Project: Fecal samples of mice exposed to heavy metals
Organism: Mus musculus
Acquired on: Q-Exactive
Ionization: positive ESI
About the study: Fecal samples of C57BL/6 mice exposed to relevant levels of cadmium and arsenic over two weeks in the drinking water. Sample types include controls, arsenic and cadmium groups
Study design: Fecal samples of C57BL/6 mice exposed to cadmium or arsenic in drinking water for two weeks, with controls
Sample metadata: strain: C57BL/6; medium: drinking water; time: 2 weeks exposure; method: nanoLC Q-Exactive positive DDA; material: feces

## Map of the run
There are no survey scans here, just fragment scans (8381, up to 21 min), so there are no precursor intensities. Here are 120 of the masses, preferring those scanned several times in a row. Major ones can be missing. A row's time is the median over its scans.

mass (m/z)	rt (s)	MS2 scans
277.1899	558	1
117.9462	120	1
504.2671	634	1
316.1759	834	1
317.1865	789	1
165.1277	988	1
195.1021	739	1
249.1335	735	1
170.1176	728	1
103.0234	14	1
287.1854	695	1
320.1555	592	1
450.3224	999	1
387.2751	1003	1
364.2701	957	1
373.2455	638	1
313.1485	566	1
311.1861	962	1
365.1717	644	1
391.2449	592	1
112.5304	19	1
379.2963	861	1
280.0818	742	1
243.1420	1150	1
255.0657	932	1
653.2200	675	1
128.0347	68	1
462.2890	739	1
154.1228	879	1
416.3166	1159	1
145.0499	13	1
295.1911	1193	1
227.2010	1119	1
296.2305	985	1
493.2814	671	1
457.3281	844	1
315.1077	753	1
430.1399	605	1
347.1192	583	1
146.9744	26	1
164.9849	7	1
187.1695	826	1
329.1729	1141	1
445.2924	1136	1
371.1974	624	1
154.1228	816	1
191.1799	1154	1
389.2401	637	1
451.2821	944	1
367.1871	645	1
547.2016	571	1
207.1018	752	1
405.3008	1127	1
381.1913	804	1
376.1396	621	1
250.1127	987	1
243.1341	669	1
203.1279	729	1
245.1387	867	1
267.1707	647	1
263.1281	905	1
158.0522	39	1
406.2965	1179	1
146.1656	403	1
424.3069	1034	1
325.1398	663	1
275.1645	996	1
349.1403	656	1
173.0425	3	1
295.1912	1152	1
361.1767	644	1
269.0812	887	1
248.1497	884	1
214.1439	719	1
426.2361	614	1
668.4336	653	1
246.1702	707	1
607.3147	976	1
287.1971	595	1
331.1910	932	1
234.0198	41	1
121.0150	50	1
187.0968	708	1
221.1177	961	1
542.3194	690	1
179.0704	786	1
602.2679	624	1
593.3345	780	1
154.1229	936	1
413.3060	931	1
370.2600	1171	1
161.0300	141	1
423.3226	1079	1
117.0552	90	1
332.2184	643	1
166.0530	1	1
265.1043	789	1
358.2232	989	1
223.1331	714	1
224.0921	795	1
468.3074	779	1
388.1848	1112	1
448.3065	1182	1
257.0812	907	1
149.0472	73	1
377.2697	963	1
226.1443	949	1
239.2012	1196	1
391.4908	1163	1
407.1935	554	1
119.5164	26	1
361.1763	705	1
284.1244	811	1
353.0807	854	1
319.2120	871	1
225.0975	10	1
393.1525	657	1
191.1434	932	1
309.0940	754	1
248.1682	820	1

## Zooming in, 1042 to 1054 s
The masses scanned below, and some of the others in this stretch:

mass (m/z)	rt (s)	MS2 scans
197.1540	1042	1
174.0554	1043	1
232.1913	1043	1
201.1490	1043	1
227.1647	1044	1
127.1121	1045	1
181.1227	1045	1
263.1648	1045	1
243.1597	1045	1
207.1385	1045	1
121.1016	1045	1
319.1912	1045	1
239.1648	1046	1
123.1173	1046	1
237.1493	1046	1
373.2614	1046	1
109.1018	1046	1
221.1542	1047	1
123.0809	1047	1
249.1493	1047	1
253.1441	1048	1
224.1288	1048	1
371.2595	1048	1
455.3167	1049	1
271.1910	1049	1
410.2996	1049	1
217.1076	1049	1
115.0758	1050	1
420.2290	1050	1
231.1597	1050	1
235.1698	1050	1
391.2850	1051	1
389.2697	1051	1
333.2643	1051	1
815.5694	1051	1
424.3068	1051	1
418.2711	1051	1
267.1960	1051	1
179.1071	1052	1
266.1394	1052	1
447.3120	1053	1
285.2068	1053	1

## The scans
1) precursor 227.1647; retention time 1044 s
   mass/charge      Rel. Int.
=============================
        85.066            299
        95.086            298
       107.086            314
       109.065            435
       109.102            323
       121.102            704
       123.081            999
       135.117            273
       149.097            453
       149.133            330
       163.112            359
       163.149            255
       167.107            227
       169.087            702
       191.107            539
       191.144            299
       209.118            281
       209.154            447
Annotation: Likely formula C13H22O3 ([M+H]+, ion C13H23O3+).
Peak assignments:
  m/z 85.066 C5H9O+
  m/z 95.086 C7H11+
  m/z 107.086 C8H11+
  m/z 109.065 C7H9O+
  m/z 109.102 C8H13+
  m/z 121.102 C9H13+
  m/z 123.081 C8H11O+
  m/z 135.117 C10H15+ (loss of C3H8O3)
  m/z 149.097 C10H13O+
  m/z 149.133 C11H17+ (loss of C2H6O3)
  m/z 163.112 C11H15O+
  m/z 163.149 C12H19+ (loss of CH2O2 + H2O)
  m/z 167.107 C10H15O2+ (loss of C3H8O)
  m/z 169.087 C9H13O3+ (loss of C4H10)
  m/z 191.144 C13H19O+ (loss of 2 H2O)
  m/z 209.154 C13H21O2+ (loss of H2O)

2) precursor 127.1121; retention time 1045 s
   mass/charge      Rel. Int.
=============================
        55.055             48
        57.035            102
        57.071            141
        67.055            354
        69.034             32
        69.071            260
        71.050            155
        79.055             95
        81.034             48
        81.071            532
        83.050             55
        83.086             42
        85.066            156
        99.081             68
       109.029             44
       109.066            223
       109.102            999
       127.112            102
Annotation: The ion is C8H15O+.
Peak assignments:
  m/z 55.055 C4H7+ (loss of C4H8O)
  m/z 57.035 C3H5O+ (loss of C5H10)
  m/z 57.071 C4H9+ (loss of C4H6O)
  m/z 67.055 C5H7+ (loss of C3H8O)
  m/z 69.071 C5H9+ (loss of C3H6O)
  m/z 71.050 C4H7O+ (loss of C4H8)
  m/z 79.055 C6H7+
  m/z 81.071 C6H9+ (loss of C2H6O)
  m/z 83.050 C5H7O+ (loss of C3H8)
  m/z 83.086 C6H11+ (loss of C2H4O)
  m/z 85.066 C5H9O+ (loss of C3H6)
  m/z 99.081 C6H11O+ (loss of C2H4)
  m/z 109.102 C8H13+ (loss of H2O)
  m/z 127.112 C8H15O+ precursor

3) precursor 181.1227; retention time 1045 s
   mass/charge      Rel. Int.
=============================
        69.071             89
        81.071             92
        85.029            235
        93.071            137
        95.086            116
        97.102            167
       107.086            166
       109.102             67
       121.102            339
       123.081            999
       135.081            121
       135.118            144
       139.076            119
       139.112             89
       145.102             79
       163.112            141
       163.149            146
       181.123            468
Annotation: The ion is C11H17O2+.
Peak assignments:
  m/z 69.071 C5H9+
  m/z 81.071 C6H9+
  m/z 85.029 C4H5O2+ (loss of C7H12)
  m/z 93.071 C7H9+ (loss of C4H8O2)
  m/z 95.086 C7H11+ (loss of C4H6O2)
  m/z 97.102 C7H13+ (loss of C4H4O2)
  m/z 107.086 C8H11+ (loss of C3H6O2)
  m/z 109.102 C8H13+ (loss of C3H4O2)
  m/z 121.102 C9H13+ (loss of C2H4O2)
  m/z 123.081 C8H11O+ (loss of C3H6O)
  m/z 135.081 C9H11O+ (loss of C2H6O)
  m/z 135.118 C10H15+ (loss of CH2O2)
  m/z 139.076 C8H11O2+ (loss of C3H6)
  m/z 139.112 C9H15O+ (loss of C2H2O)
  m/z 145.102 C11H13+ (loss of 2 H2O)
  m/z 163.112 C11H15O+ (loss of H2O)
  m/z 181.123 C11H17O2+ precursor

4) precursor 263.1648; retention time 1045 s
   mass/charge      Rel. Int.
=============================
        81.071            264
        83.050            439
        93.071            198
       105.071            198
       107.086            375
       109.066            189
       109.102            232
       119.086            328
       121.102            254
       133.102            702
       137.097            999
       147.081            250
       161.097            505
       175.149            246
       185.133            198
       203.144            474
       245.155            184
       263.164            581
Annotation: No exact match. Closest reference: Walleminone, C=C1CC(O)C(O)C(C)C(=O)CC2C1CC2(C)C ([M+H-H2O]+ 235.1693), shifted by +27.9949 (+CO). That gives C16H23O3+. The formula is firmer than the structure.
Peak assignments:
  m/z 81.071 C6H9+
  m/z 83.050 C5H7O+
  m/z 93.071 C7H9+
  m/z 105.071 C8H9+
  m/z 107.086 C8H11+
  m/z 109.066 C7H9O+
  m/z 109.102 C8H13+
  m/z 119.086 C9H11+
  m/z 121.102 C9H13+
  m/z 133.102 C10H13+
  m/z 137.097 C9H13O+
  m/z 147.081 C10H11O+
  m/z 161.097 C11H13O+
  m/z 175.149 C13H19+ (loss of C3H4O3)
  m/z 203.144 C14H19O+ (loss of C2H4O2)
  m/z 245.155 C16H21O2+ (loss of H2O)
  m/z 263.164 C16H23O3+ precursor

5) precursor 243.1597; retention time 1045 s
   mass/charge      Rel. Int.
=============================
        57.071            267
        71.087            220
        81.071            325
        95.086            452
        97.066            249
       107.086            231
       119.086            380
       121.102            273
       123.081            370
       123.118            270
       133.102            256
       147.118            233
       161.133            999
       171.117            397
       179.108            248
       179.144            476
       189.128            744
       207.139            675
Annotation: Level 3: related to the [M+H]+ ion of Dodecanedioic acid, O=C(O)CCCCCCCCCCC(=O)O, with +C (+12.0000 Da). Ion C13H23O4+, neutral C13H22O4. Treat the relationship as a lead only.
Peak assignments:
  m/z 57.071 C4H9+
  m/z 71.087 C5H11+
  m/z 81.071 C6H9+
  m/z 95.086 C7H11+
  m/z 97.066 C6H9O+
  m/z 107.086 C8H11+
  m/z 119.086 C9H11+
  m/z 121.102 C9H13+
  m/z 123.081 C8H11O+
  m/z 123.118 C9H15+
  m/z 133.102 C10H13+
  m/z 147.118 C11H15+
  m/z 161.133 C12H17+
  m/z 171.117 C13H15+
  m/z 179.144 C12H19O+ (loss of CH2O2 + H2O)
  m/z 189.128 C13H17O+ (loss of 3 H2O)
  m/z 207.139 C13H19O2+ (loss of 2 H2O)

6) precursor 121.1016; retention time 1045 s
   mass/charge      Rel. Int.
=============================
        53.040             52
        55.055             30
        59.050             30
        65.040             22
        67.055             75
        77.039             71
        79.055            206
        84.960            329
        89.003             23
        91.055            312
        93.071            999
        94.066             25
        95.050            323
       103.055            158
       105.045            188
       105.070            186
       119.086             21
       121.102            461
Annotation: The ion is C9H13+.
Structure candidates for C9H14O [M+H-H2O]+, most likely first:
  2-methylocta-3,5,7-trien-2-ol, C=CC=CC=CC(C)(C)O: 13%
  nona-3,5,7-trien-2-ol, CC=CC=CC=CC(C)O: 9%
  2,6-dimethylhept-5-en-3-yn-2-ol, CC(C)=CC#CC(C)(C)O: 4%
  something else: 74%
Peak assignments:
  m/z 53.040 C4H5+ (loss of C5H8)
  m/z 67.055 C5H7+ (loss of C4H6)
  m/z 77.039 C6H5+ (loss of C3H8)
  m/z 79.055 C6H7+ (loss of C3H6)
  m/z 91.055 C7H7+ (loss of C2H6)
  m/z 93.071 C7H9+ (loss of C2H4)
  m/z 105.070 C8H9+ (loss of CH4)
  m/z 121.102 C9H13+ precursor

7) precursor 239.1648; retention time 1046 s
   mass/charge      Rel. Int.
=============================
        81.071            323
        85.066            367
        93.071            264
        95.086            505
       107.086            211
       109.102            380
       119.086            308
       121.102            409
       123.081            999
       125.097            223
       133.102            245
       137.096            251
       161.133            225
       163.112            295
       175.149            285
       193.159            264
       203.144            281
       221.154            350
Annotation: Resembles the [M+H-H2O]+ spectrum of 5-hydroxyculmorin (CC1(C)C(O)CCC2(C)C3C(O)CC2(C)C(O)C31, m/z 237.1849); the precursor differs by +O -CH2. That gives C14H23O3+. The link is tentative.
Peak assignments:
  m/z 81.071 C6H9+
  m/z 85.066 C5H9O+
  m/z 93.071 C7H9+
  m/z 95.086 C7H11+
  m/z 107.086 C8H11+
  m/z 109.102 C8H13+
  m/z 119.086 C9H11+
  m/z 121.102 C9H13+
  m/z 123.081 C8H11O+
  m/z 125.097 C8H13O+
  m/z 133.102 C10H13+
  m/z 137.096 C9H13O+
  m/z 161.133 C12H17+ (loss of C2H6O3)
  m/z 163.112 C11H15O+ (loss of C3H8O2)
  m/z 175.149 C13H19+ (loss of CH2O2 + H2O)
  m/z 193.159 C13H21O+ (loss of CH2O2)
  m/z 203.144 C14H19O+ (loss of 2 H2O)
  m/z 221.154 C14H21O2+ (loss of H2O)

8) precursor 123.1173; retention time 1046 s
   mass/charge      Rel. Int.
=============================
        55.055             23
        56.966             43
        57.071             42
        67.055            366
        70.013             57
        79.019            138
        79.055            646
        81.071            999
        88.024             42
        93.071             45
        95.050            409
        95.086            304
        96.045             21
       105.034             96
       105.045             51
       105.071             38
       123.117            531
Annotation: The ion is C9H15+.
Peak assignments:
  m/z 57.071 C4H9+ (loss of C5H6)
  m/z 67.055 C5H7+ (loss of C4H8)
  m/z 79.055 C6H7+ (loss of C3H8)
  m/z 81.071 C6H9+ (loss of C3H6)
  m/z 93.071 C7H9+ (loss of C2H6)
  m/z 95.086 C7H11+ (loss of C2H4)
  m/z 123.117 C9H15+ precursor

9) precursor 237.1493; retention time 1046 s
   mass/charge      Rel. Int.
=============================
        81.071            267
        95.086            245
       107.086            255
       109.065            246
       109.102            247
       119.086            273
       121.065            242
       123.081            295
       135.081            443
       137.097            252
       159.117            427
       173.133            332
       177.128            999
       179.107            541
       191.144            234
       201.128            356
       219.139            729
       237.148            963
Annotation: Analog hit: Dihydroartemisinin | CC1CCC2C(C)C(O)OC3OC4(C)CCC1C32OO4 | [M+H-2H2O]+ | delta -12.0000 | -C. That gives C14H21O3+. The scaffold is a hypothesis.
Peak assignments:
  m/z 81.071 C6H9+
  m/z 95.086 C7H11+
  m/z 107.086 C8H11+
  m/z 109.065 C7H9O+
  m/z 109.102 C8H13+
  m/z 119.086 C9H11+
  m/z 121.065 C8H9O+
  m/z 123.081 C8H11O+
  m/z 135.081 C9H11O+
  m/z 137.097 C9H13O+
  m/z 159.117 C12H15+ (loss of C2H6O3)
  m/z 173.133 C13H17+ (loss of CH2O2 + H2O)
  m/z 177.128 C12H17O+ (loss of C2H4O2)
  m/z 179.107 C11H15O2+ (loss of C3H6O)
  m/z 191.144 C13H19O+ (loss of CH2O2)
  m/z 201.128 C14H17O+ (loss of 2 H2O)
  m/z 219.139 C14H19O2+ (loss of H2O)
  m/z 237.148 C14H21O3+ precursor

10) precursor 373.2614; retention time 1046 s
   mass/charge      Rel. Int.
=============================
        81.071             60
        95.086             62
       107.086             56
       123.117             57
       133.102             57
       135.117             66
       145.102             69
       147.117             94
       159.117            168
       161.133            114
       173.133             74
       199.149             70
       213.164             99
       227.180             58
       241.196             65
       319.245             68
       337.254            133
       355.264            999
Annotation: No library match. Formula: undetermined. Fragments with one fitting formula: 173.133 C13H17+, 161.133 C12H17+, 159.117 C12H15+, 147.117 C11H15+, 145.102 C11H13+, 135.117 C10H15+, 133.102 C10H13+, 123.117 C9H15+, 107.086 C8H11+, 95.086 C7H11+, 81.071 C6H9+.

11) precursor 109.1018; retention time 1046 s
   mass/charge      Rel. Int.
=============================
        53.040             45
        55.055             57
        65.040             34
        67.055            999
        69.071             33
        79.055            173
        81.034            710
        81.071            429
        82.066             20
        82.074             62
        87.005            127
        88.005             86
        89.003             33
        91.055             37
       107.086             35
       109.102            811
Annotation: The ion is C8H13+. Possibly formed in the source.
Peak assignments:
  m/z 53.040 C4H5+ (loss of C4H8)
  m/z 55.055 C4H7+ (loss of C4H6)
  m/z 67.055 C5H7+ (loss of C3H6)
  m/z 79.055 C6H7+ (loss of C2H6)
  m/z 81.071 C6H9+ (loss of C2H4)
  m/z 109.102 C8H13+ precursor

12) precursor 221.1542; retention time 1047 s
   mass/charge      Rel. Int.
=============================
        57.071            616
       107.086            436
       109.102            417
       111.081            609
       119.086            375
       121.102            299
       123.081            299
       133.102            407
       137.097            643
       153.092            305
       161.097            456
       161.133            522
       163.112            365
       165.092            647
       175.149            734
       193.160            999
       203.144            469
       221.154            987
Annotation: The ion is C14H21O2+.
Peak assignments:
  m/z 57.071 C4H9+
  m/z 107.086 C8H11+
  m/z 109.102 C8H13+
  m/z 111.081 C7H11O+
  m/z 119.086 C9H11+
  m/z 121.102 C9H13+
  m/z 123.081 C8H11O+ (loss of C6H10O)
  m/z 133.102 C10H13+ (loss of C4H8O2)
  m/z 137.097 C9H13O+ (loss of C5H8O)
  m/z 153.092 C9H13O2+ (loss of C5H8)
  m/z 161.097 C11H13O+ (loss of C3H8O)
  m/z 161.133 C12H17+ (loss of C2H4O2)
  m/z 163.112 C11H15O+ (loss of C3H6O)
  m/z 165.092 C10H13O2+ (loss of C4H8)
  m/z 175.149 C13H19+ (loss of CH2O2)
  m/z 193.160 C13H21O+ (loss of CO)
  m/z 203.144 C14H19O+ (loss of H2O)
  m/z 221.154 C14H21O2+ precursor

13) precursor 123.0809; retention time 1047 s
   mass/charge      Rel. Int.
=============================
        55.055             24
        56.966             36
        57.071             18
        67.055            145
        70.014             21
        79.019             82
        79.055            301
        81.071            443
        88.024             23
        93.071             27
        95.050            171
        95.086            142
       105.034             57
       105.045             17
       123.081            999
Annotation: The ion is C8H11O+.
Peak assignments:
  m/z 55.055 C4H7+ (loss of C4H4O)
  m/z 57.071 C4H9+ (loss of C4H2O)
  m/z 67.055 C5H7+ (loss of C3H4O)
  m/z 79.019 C5H3O+ (loss of C3H8)
  m/z 79.055 C6H7+ (loss of C2H4O)
  m/z 81.071 C6H9+ (loss of C2H2O)
  m/z 93.071 C7H9+ (loss of CH2O)
  m/z 95.050 C6H7O+ (loss of C2H4)
  m/z 95.086 C7H11+ (loss of CO)
  m/z 123.081 C8H11O+ precursor

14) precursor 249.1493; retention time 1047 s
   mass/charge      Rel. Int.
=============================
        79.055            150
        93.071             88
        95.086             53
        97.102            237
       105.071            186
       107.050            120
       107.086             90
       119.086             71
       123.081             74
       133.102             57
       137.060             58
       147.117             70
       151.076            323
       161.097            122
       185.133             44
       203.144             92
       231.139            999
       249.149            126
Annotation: Likely formula C15H20O3 ([M+H]+, ion C15H21O3+).
Peak assignments:
  m/z 79.055 C6H7+
  m/z 93.071 C7H9+
  m/z 95.086 C7H11+
  m/z 97.102 C7H13+
  m/z 105.071 C8H9+
  m/z 107.050 C7H7O+
  m/z 107.086 C8H11+
  m/z 119.086 C9H11+
  m/z 123.081 C8H11O+
  m/z 133.102 C10H13+
  m/z 137.060 C8H9O2+
  m/z 147.117 C11H15+
  m/z 151.076 C9H11O2+ (loss of C6H10O)
  m/z 161.097 C11H13O+ (loss of C4H8O2)
  m/z 185.133 C14H17+ (loss of CH2O2 + H2O)
  m/z 203.144 C14H19O+ (loss of CH2O2)
  m/z 231.139 C15H19O2+ (loss of H2O)
  m/z 249.149 C15H21O3+ precursor

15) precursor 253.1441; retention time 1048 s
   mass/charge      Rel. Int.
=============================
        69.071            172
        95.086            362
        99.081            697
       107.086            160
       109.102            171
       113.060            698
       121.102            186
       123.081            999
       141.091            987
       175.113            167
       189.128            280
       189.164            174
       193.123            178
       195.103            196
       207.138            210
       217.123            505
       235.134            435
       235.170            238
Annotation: Likely formula C14H20O4 ([M+H]+, ion C14H21O4+).
Structure candidates for C14H20O4 [M+H]+, most likely first:
  4-hydroxy-3,5-dimethyl-5-[(E)-3-oxooct-6-enyl]furan-2-one, CC=CCCC(=O)CCC1(C)OC(=O)C(C)=C1O: 5%
  CC1CCC2=C(CCC3(O2)OC(C)CCC3=O)O1: 4%
  2,2,7,7-tetramethylcyclodecane-1,3,6,8-tetrone, CC1(C)C(=O)CCC(=O)C(C)(C)C(=O)CCC1=O: 4%
  something else: 87%
Peak assignments:
  m/z 69.071 C5H9+
  m/z 95.086 C7H11+
  m/z 99.081 C6H11O+
  m/z 107.086 C8H11+
  m/z 109.102 C8H13+
  m/z 113.060 C6H9O2+
  m/z 121.102 C9H13+
  m/z 123.081 C8H11O+
  m/z 141.091 C8H13O2+
  m/z 175.113 C12H15O+ (loss of C2H6O3)
  m/z 189.128 C13H17O+ (loss of CH2O2 + H2O)
  m/z 193.123 C12H17O2+ (loss of C2H4O2)
  m/z 195.103 C11H15O3+ (loss of C3H6O)
  m/z 207.138 C13H19O2+ (loss of CH2O2)
  m/z 217.123 C14H17O2+ (loss of 2 H2O)
  m/z 235.134 C14H19O3+ (loss of H2O)

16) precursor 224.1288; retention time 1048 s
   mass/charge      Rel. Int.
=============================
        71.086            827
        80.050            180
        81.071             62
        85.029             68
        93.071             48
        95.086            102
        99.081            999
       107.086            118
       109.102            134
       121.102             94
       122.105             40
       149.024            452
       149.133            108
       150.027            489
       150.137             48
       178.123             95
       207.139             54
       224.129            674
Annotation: Ion formula probably C12H18NO3+.
Peak assignments:
  m/z 71.086 C5H11+
  m/z 80.050 C5H6N+
  m/z 81.071 C6H9+
  m/z 85.029 C4H5O2+
  m/z 93.071 C7H9+
  m/z 95.086 C7H11+
  m/z 99.081 C6H11O+
  m/z 107.086 C8H11+
  m/z 109.102 C8H13+
  m/z 121.102 C9H13+
  m/z 149.133 C11H17+ (loss of CHNO3)
  m/z 224.129 C12H18NO3+ precursor

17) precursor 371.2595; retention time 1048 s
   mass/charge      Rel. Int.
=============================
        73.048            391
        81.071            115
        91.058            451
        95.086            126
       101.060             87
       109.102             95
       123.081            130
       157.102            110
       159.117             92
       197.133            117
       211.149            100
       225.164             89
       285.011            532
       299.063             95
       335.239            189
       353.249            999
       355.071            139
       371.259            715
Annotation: The ion is C24H35O3+. Possibly formed in the source.
Peak assignments:
  m/z 81.071 C6H9+
  m/z 95.086 C7H11+
  m/z 101.060 C5H9O2+
  m/z 109.102 C8H13+
  m/z 123.081 C8H11O+
  m/z 157.102 C12H13+
  m/z 159.117 C12H15+
  m/z 197.133 C15H17+
  m/z 211.149 C16H19+
  m/z 225.164 C17H21+
  m/z 335.239 C24H31O+ (loss of 2 H2O)
  m/z 353.249 C24H33O2+ (loss of H2O)
  m/z 371.259 C24H35O3+ precursor

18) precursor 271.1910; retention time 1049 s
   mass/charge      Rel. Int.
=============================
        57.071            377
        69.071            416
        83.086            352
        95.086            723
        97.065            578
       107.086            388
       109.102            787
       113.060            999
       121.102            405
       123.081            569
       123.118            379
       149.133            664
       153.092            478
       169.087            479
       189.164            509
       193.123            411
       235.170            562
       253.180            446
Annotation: Likely formula C15H26O4 ([M+H]+, ion C15H27O4+).
Peak assignments:
  m/z 57.071 C4H9+
  m/z 69.071 C5H9+
  m/z 83.086 C6H11+
  m/z 95.086 C7H11+
  m/z 97.065 C6H9O+
  m/z 107.086 C8H11+
  m/z 109.102 C8H13+
  m/z 113.060 C6H9O2+
  m/z 121.102 C9H13+
  m/z 123.081 C8H11O+
  m/z 123.118 C9H15+
  m/z 149.133 C11H17+
  m/z 153.092 C9H13O2+
  m/z 169.087 C9H13O3+
  m/z 189.164 C14H21+
  m/z 193.123 C12H17O2+
  m/z 235.170 C15H23O2+ (loss of 2 H2O)

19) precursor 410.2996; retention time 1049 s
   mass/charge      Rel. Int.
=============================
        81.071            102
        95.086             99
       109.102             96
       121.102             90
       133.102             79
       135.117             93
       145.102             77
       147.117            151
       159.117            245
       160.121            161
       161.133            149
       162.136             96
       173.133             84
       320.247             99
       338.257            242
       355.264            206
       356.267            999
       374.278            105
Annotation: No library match. Formula: undetermined. Fragments with one fitting formula: 173.133 C13H17+, 161.133 C12H17+, 159.117 C12H15+, 147.117 C11H15+, 145.102 C11H13+, 135.117 C10H15+, 133.102 C10H13+, 121.102 C9H13+, 109.102 C8H13+, 95.086 C7H11+, 81.071 C6H9+.

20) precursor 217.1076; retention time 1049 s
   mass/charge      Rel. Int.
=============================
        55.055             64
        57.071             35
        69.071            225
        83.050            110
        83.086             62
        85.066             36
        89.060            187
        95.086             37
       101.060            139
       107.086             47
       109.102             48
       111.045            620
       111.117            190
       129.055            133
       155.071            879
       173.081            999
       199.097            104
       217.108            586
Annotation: Ion formula probably C10H17O5+.
Peak assignments:
  m/z 55.055 C4H7+
  m/z 69.071 C5H9+
  m/z 83.050 C5H7O+
  m/z 83.086 C6H11+
  m/z 89.060 C4H9O2+
  m/z 101.060 C5H9O2+
  m/z 107.086 C8H11+
  m/z 109.102 C8H13+
  m/z 111.045 C6H7O2+
  m/z 111.117 C8H15+
  m/z 129.055 C6H9O3+ (loss of C4H8O2)
  m/z 155.071 C8H11O3+ (loss of C2H6O2)
  m/z 173.081 C8H13O4+ (loss of C2H4O)
  m/z 199.097 C10H15O4+ (loss of H2O)
  m/z 217.108 C10H17O5+ precursor

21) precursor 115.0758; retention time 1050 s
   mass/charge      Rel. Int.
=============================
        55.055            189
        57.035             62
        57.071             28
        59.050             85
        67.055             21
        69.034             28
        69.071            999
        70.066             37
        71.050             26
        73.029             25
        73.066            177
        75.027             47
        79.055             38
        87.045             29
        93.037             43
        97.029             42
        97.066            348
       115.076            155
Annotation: The ion is C6H11O2+.
Peak assignments:
  m/z 55.055 C4H7+ (loss of C2H4O2)
  m/z 57.035 C3H5O+ (loss of C3H6O)
  m/z 59.050 C3H7O+ (loss of C3H4O)
  m/z 69.071 C5H9+ (loss of CH2O2)
  m/z 73.066 C4H9O+ (loss of C2H2O)
  m/z 97.066 C6H9O+ (loss of H2O)
  m/z 115.076 C6H11O2+ precursor

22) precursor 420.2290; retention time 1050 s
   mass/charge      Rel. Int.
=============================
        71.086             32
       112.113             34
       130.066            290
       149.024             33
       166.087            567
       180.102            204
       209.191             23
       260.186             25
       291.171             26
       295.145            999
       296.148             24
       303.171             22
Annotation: Ion formula probably C25H30N3O3+.
Peak assignments:
  m/z 130.066 C9H8N+
  m/z 166.087 C9H12NO2+
  m/z 180.102 C10H14NO2+
  m/z 295.145 C18H19N2O2+

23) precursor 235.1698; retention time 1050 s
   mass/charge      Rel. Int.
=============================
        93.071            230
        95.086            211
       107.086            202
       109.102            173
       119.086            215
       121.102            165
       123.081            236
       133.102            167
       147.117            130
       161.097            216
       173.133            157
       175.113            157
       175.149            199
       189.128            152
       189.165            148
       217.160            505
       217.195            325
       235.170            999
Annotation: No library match. Formula: undetermined. Neutral losses: H2O to 217.160, CH2O2 to 189.165, C2H6O to 189.128, C2H4O2 to 175.149. Fragments with one fitting formula: 173.133 C13H17+, 147.117 C11H15+, 133.102 C10H13+, 123.081 C8H11O+, 121.102 C9H13+, 119.086 C9H11+, 109.102 C8H13+, 107.086 C8H11+, 95.086 C7H11+, 93.071 C7H9+.

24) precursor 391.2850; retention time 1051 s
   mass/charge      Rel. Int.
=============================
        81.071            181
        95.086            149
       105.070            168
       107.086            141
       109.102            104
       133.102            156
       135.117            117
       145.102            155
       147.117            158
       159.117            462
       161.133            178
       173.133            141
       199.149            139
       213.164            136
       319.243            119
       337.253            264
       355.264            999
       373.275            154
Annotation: Likely formula C24H38O4 ([M+H]+, ion C24H39O4+).
Structure candidates for C24H38O4 [M+H]+, most likely first:
  3beta,6beta-Dihydroxychol-4-en-24-oic Acid, CC(CCC(=O)O)C1CCC2C3CC(O)C4=CC(O)CCC4(C)C3CCC12C: 6%
  3beta,7beta-Dihydroxychol-5-en-24-oic Acid, CC(CCC(=O)O)C1CCC2C3C(O)C=C4CC(O)CCC4(C)C3CCC12C: 6%
  something else: 88%
Peak assignments:
  m/z 81.071 C6H9+
  m/z 95.086 C7H11+
  m/z 105.070 C8H9+
  m/z 107.086 C8H11+
  m/z 109.102 C8H13+
  m/z 133.102 C10H13+
  m/z 135.117 C10H15+
  m/z 145.102 C11H13+
  m/z 147.117 C11H15+
  m/z 159.117 C12H15+
  m/z 161.133 C12H17+
  m/z 173.133 C13H17+
  m/z 199.149 C15H19+
  m/z 213.164 C16H21+
  m/z 319.243 C24H31+
  m/z 337.253 C24H33O+ (loss of 3 H2O)
  m/z 355.264 C24H35O2+ (loss of 2 H2O)
  m/z 373.275 C24H37O3+ (loss of H2O)

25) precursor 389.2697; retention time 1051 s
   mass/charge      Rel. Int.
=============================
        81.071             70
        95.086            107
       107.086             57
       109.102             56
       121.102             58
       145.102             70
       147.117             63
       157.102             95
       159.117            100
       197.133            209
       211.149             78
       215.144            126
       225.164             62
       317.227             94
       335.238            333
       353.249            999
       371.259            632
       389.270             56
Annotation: The ion is C24H37O4+.
Peak assignments:
  m/z 81.071 C6H9+
  m/z 95.086 C7H11+
  m/z 107.086 C8H11+
  m/z 109.102 C8H13+
  m/z 121.102 C9H13+
  m/z 145.102 C11H13+
  m/z 147.117 C11H15+
  m/z 157.102 C12H13+
  m/z 159.117 C12H15+
  m/z 197.133 C15H17+
  m/z 211.149 C16H19+
  m/z 215.144 C15H19O+
  m/z 225.164 C17H21+
  m/z 317.227 C24H29+
  m/z 335.238 C24H31O+ (loss of 3 H2O)
  m/z 353.249 C24H33O2+ (loss of 2 H2O)
  m/z 371.259 C24H35O3+ (loss of H2O)
  m/z 389.270 C24H37O4+ precursor

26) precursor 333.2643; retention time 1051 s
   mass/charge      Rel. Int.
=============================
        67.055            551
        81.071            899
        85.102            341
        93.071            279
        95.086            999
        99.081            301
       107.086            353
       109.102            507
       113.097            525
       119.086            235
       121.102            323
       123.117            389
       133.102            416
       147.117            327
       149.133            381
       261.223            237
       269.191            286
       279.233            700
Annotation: Likely formula C18H36O5 ([M+H]+, ion C18H37O5+).
Structure candidates for C18H36O5 [M+H]+, most likely first:
  CCCCCC(O)C(O)CC(O)CCCCCCCCC(=O)O (in silico): 5%
  9,10,13-trihydroxystearic acid, CCCCCC(O)CCC(O)C(O)CCCCCCCC(=O)O: 4%
  9,12,13-trihydroxyoctadecanoic acid, CCCCCC(O)C(O)CCC(O)CCCCCCCC(=O)O (in silico): 3%
  something else: 88%
Peak assignments:
  m/z 67.055 C5H7+
  m/z 81.071 C6H9+
  m/z 85.102 C6H13+
  m/z 93.071 C7H9+
  m/z 95.086 C7H11+
  m/z 99.081 C6H11O+
  m/z 107.086 C8H11+
  m/z 109.102 C8H13+
  m/z 113.097 C7H13O+
  m/z 119.086 C9H11+
  m/z 121.102 C9H13+
  m/z 123.117 C9H15+
  m/z 133.102 C10H13+
  m/z 147.117 C11H15+
  m/z 149.133 C11H17+
  m/z 261.223 C18H29O+
  m/z 279.233 C18H31O2+ (loss of 3 H2O)

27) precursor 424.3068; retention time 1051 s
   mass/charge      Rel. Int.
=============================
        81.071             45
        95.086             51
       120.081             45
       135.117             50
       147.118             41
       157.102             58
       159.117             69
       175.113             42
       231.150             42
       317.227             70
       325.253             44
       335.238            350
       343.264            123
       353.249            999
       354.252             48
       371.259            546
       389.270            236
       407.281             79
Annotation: [M+NH4]+ of C24H38O5; probably CC(CCC(=O)O)C1CCC2C3C(=O)C(O)C4CC(O)CCC4(C)C3CCC12C or a near isomer.
Structure candidates for C24H38O5 [M+NH4]+, most likely first:
  CC(CCC(=O)O)C1CCC2C3C(=O)C(O)C4CC(O)CCC4(C)C3CCC12C: 14%
  something else: 86%
Peak assignments:
  m/z 81.071 C6H9+
  m/z 95.086 C7H11+
  m/z 135.117 C10H15+
  m/z 147.118 C11H15+
  m/z 157.102 C12H13+
  m/z 159.117 C12H15+
  m/z 175.113 C12H15O+
  m/z 335.238 C24H31O+
  m/z 343.264 C23H35O2+
  m/z 353.249 C24H33O2+
  m/z 371.259 C24H35O3+ (loss of 2 H2O + NH3)
  m/z 389.270 C24H37O4+ (loss of H2O + NH3)
  m/z 407.281 C24H39O5+ (loss of NH3)

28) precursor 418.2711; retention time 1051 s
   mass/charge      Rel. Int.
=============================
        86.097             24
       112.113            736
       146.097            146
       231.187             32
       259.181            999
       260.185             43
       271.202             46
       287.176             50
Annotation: Ion formula probably C23H36N3O4+.
Peak assignments:
  m/z 112.113 C7H14N+
  m/z 146.097 C10H12N+
  m/z 259.181 C16H23N2O+
  m/z 271.202 C14H27N2O3+
  m/z 287.176 C17H23N2O2+

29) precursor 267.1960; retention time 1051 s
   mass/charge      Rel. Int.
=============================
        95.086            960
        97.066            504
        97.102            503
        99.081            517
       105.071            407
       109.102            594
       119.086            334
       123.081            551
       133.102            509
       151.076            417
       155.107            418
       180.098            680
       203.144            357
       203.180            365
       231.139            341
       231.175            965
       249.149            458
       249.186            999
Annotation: The ion is C16H27O3+.
Peak assignments:
  m/z 95.086 C7H11+
  m/z 97.066 C6H9O+
  m/z 97.102 C7H13+
  m/z 99.081 C6H11O+
  m/z 105.071 C8H9+
  m/z 109.102 C8H13+
  m/z 119.086 C9H11+
  m/z 123.081 C8H11O+
  m/z 133.102 C10H13+
  m/z 151.076 C9H11O2+
  m/z 155.107 C9H15O2+
  m/z 203.144 C14H19O+
  m/z 203.180 C15H23+ (loss of CH2O2 + H2O)
  m/z 231.175 C16H23O+ (loss of 2 H2O)
  m/z 249.186 C16H25O2+ (loss of H2O)

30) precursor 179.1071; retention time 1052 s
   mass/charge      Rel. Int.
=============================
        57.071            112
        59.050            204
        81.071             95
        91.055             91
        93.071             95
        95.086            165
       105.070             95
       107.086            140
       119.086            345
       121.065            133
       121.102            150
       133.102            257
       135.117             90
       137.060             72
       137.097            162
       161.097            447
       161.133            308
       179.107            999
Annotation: The ion is C11H15O2+.
Peak assignments:
  m/z 57.071 C4H9+
  m/z 59.050 C3H7O+
  m/z 81.071 C6H9+ (loss of C5H6O2)
  m/z 91.055 C7H7+ (loss of C4H8O2)
  m/z 93.071 C7H9+ (loss of C4H6O2)
  m/z 95.086 C7H11+ (loss of C4H4O2)
  m/z 105.070 C8H9+ (loss of C3H6O2)
  m/z 107.086 C8H11+ (loss of C3H4O2)
  m/z 119.086 C9H11+ (loss of C2H4O2)
  m/z 121.065 C8H9O+ (loss of C3H6O)
  m/z 121.102 C9H13+ (loss of C2H2O2)
  m/z 133.102 C10H13+ (loss of CH2O2)
  m/z 135.117 C10H15+ (loss of CO2)
  m/z 137.060 C8H9O2+ (loss of C3H6)
  m/z 137.097 C9H13O+ (loss of C2H2O)
  m/z 161.097 C11H13O+ (loss of H2O)
  m/z 179.107 C11H15O2+ precursor

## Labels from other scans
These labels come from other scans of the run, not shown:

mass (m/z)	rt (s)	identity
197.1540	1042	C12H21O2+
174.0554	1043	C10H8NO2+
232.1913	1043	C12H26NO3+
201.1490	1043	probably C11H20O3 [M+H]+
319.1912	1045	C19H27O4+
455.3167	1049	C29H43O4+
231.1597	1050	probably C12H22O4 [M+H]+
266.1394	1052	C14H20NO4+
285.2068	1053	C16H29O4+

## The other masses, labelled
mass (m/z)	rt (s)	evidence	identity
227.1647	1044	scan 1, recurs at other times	probably C13H22O3 [M+H]+ (perhaps background, or a peak's tail)
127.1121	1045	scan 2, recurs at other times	C8H15O+ (perhaps background, or a peak's tail)
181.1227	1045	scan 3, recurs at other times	C11H17O2+ (perhaps background, or a peak's tail)
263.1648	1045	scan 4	C16H23O3+
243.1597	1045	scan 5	probably C13H22O4 [M+H]+
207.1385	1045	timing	probably [M+H-2H2O]+ of the molecule that gives 243.1597 (C13H22O4)
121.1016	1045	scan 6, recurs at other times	C9H13+ (perhaps background, or a peak's tail)
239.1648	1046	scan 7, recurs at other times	C14H23O3+ (perhaps background, or a peak's tail)
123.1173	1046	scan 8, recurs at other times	C9H15+ (perhaps background, or a peak's tail)
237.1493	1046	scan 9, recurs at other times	C14H21O3+ (perhaps background, or a peak's tail)
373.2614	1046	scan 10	unknown
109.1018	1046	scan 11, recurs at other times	C8H13+ (perhaps background, or a peak's tail)
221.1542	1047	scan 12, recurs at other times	C14H21O2+ (perhaps background, or a peak's tail)
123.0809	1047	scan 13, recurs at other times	C8H11O+ (perhaps background, or a peak's tail)
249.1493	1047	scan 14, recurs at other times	probably C15H20O3 [M+H]+ (perhaps background, or a peak's tail)
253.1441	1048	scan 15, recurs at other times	probably C14H20O4 [M+H]+ (perhaps background, or a peak's tail)
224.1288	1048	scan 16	tentatively C12H18NO3+
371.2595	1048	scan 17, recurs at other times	C24H35O3+ (perhaps background, or a peak's tail)
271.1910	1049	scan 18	probably C15H26O4 [M+H]+
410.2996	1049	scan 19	unknown
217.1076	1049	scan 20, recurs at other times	tentatively C10H17O5+ (perhaps background, or a peak's tail)
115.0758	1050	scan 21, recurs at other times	C6H11O2+ (perhaps background, or a peak's tail)
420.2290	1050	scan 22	tentatively C25H30N3O3+
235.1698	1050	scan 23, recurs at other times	unknown (perhaps background, or a peak's tail)
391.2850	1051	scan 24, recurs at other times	probably C24H38O4 [M+H]+ (perhaps background, or a peak's tail)
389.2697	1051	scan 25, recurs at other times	C24H37O4+ (perhaps background, or a peak's tail)
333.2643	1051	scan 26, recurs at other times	probably C18H36O5 [M+H]+ (perhaps background, or a peak's tail)
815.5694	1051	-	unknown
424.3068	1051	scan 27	likely CC(CCC(=O)O)C1CCC2C3C(=O)C(O)C4CC(O)CCC4(C)C3CCC12C or an isomer, C24H38O5 [M+NH4]+
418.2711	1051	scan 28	tentatively C23H36N3O4+
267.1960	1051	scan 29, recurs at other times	C16H27O3+ (perhaps background, or a peak's tail)
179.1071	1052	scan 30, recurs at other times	C11H15O2+ (perhaps background, or a peak's tail)
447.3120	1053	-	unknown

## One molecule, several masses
- At 1045 s, 2 masses probably come from one molecule, C13H22O4: 243.1597 [M+H]+ and 207.1385 [M+H-2H2O]+.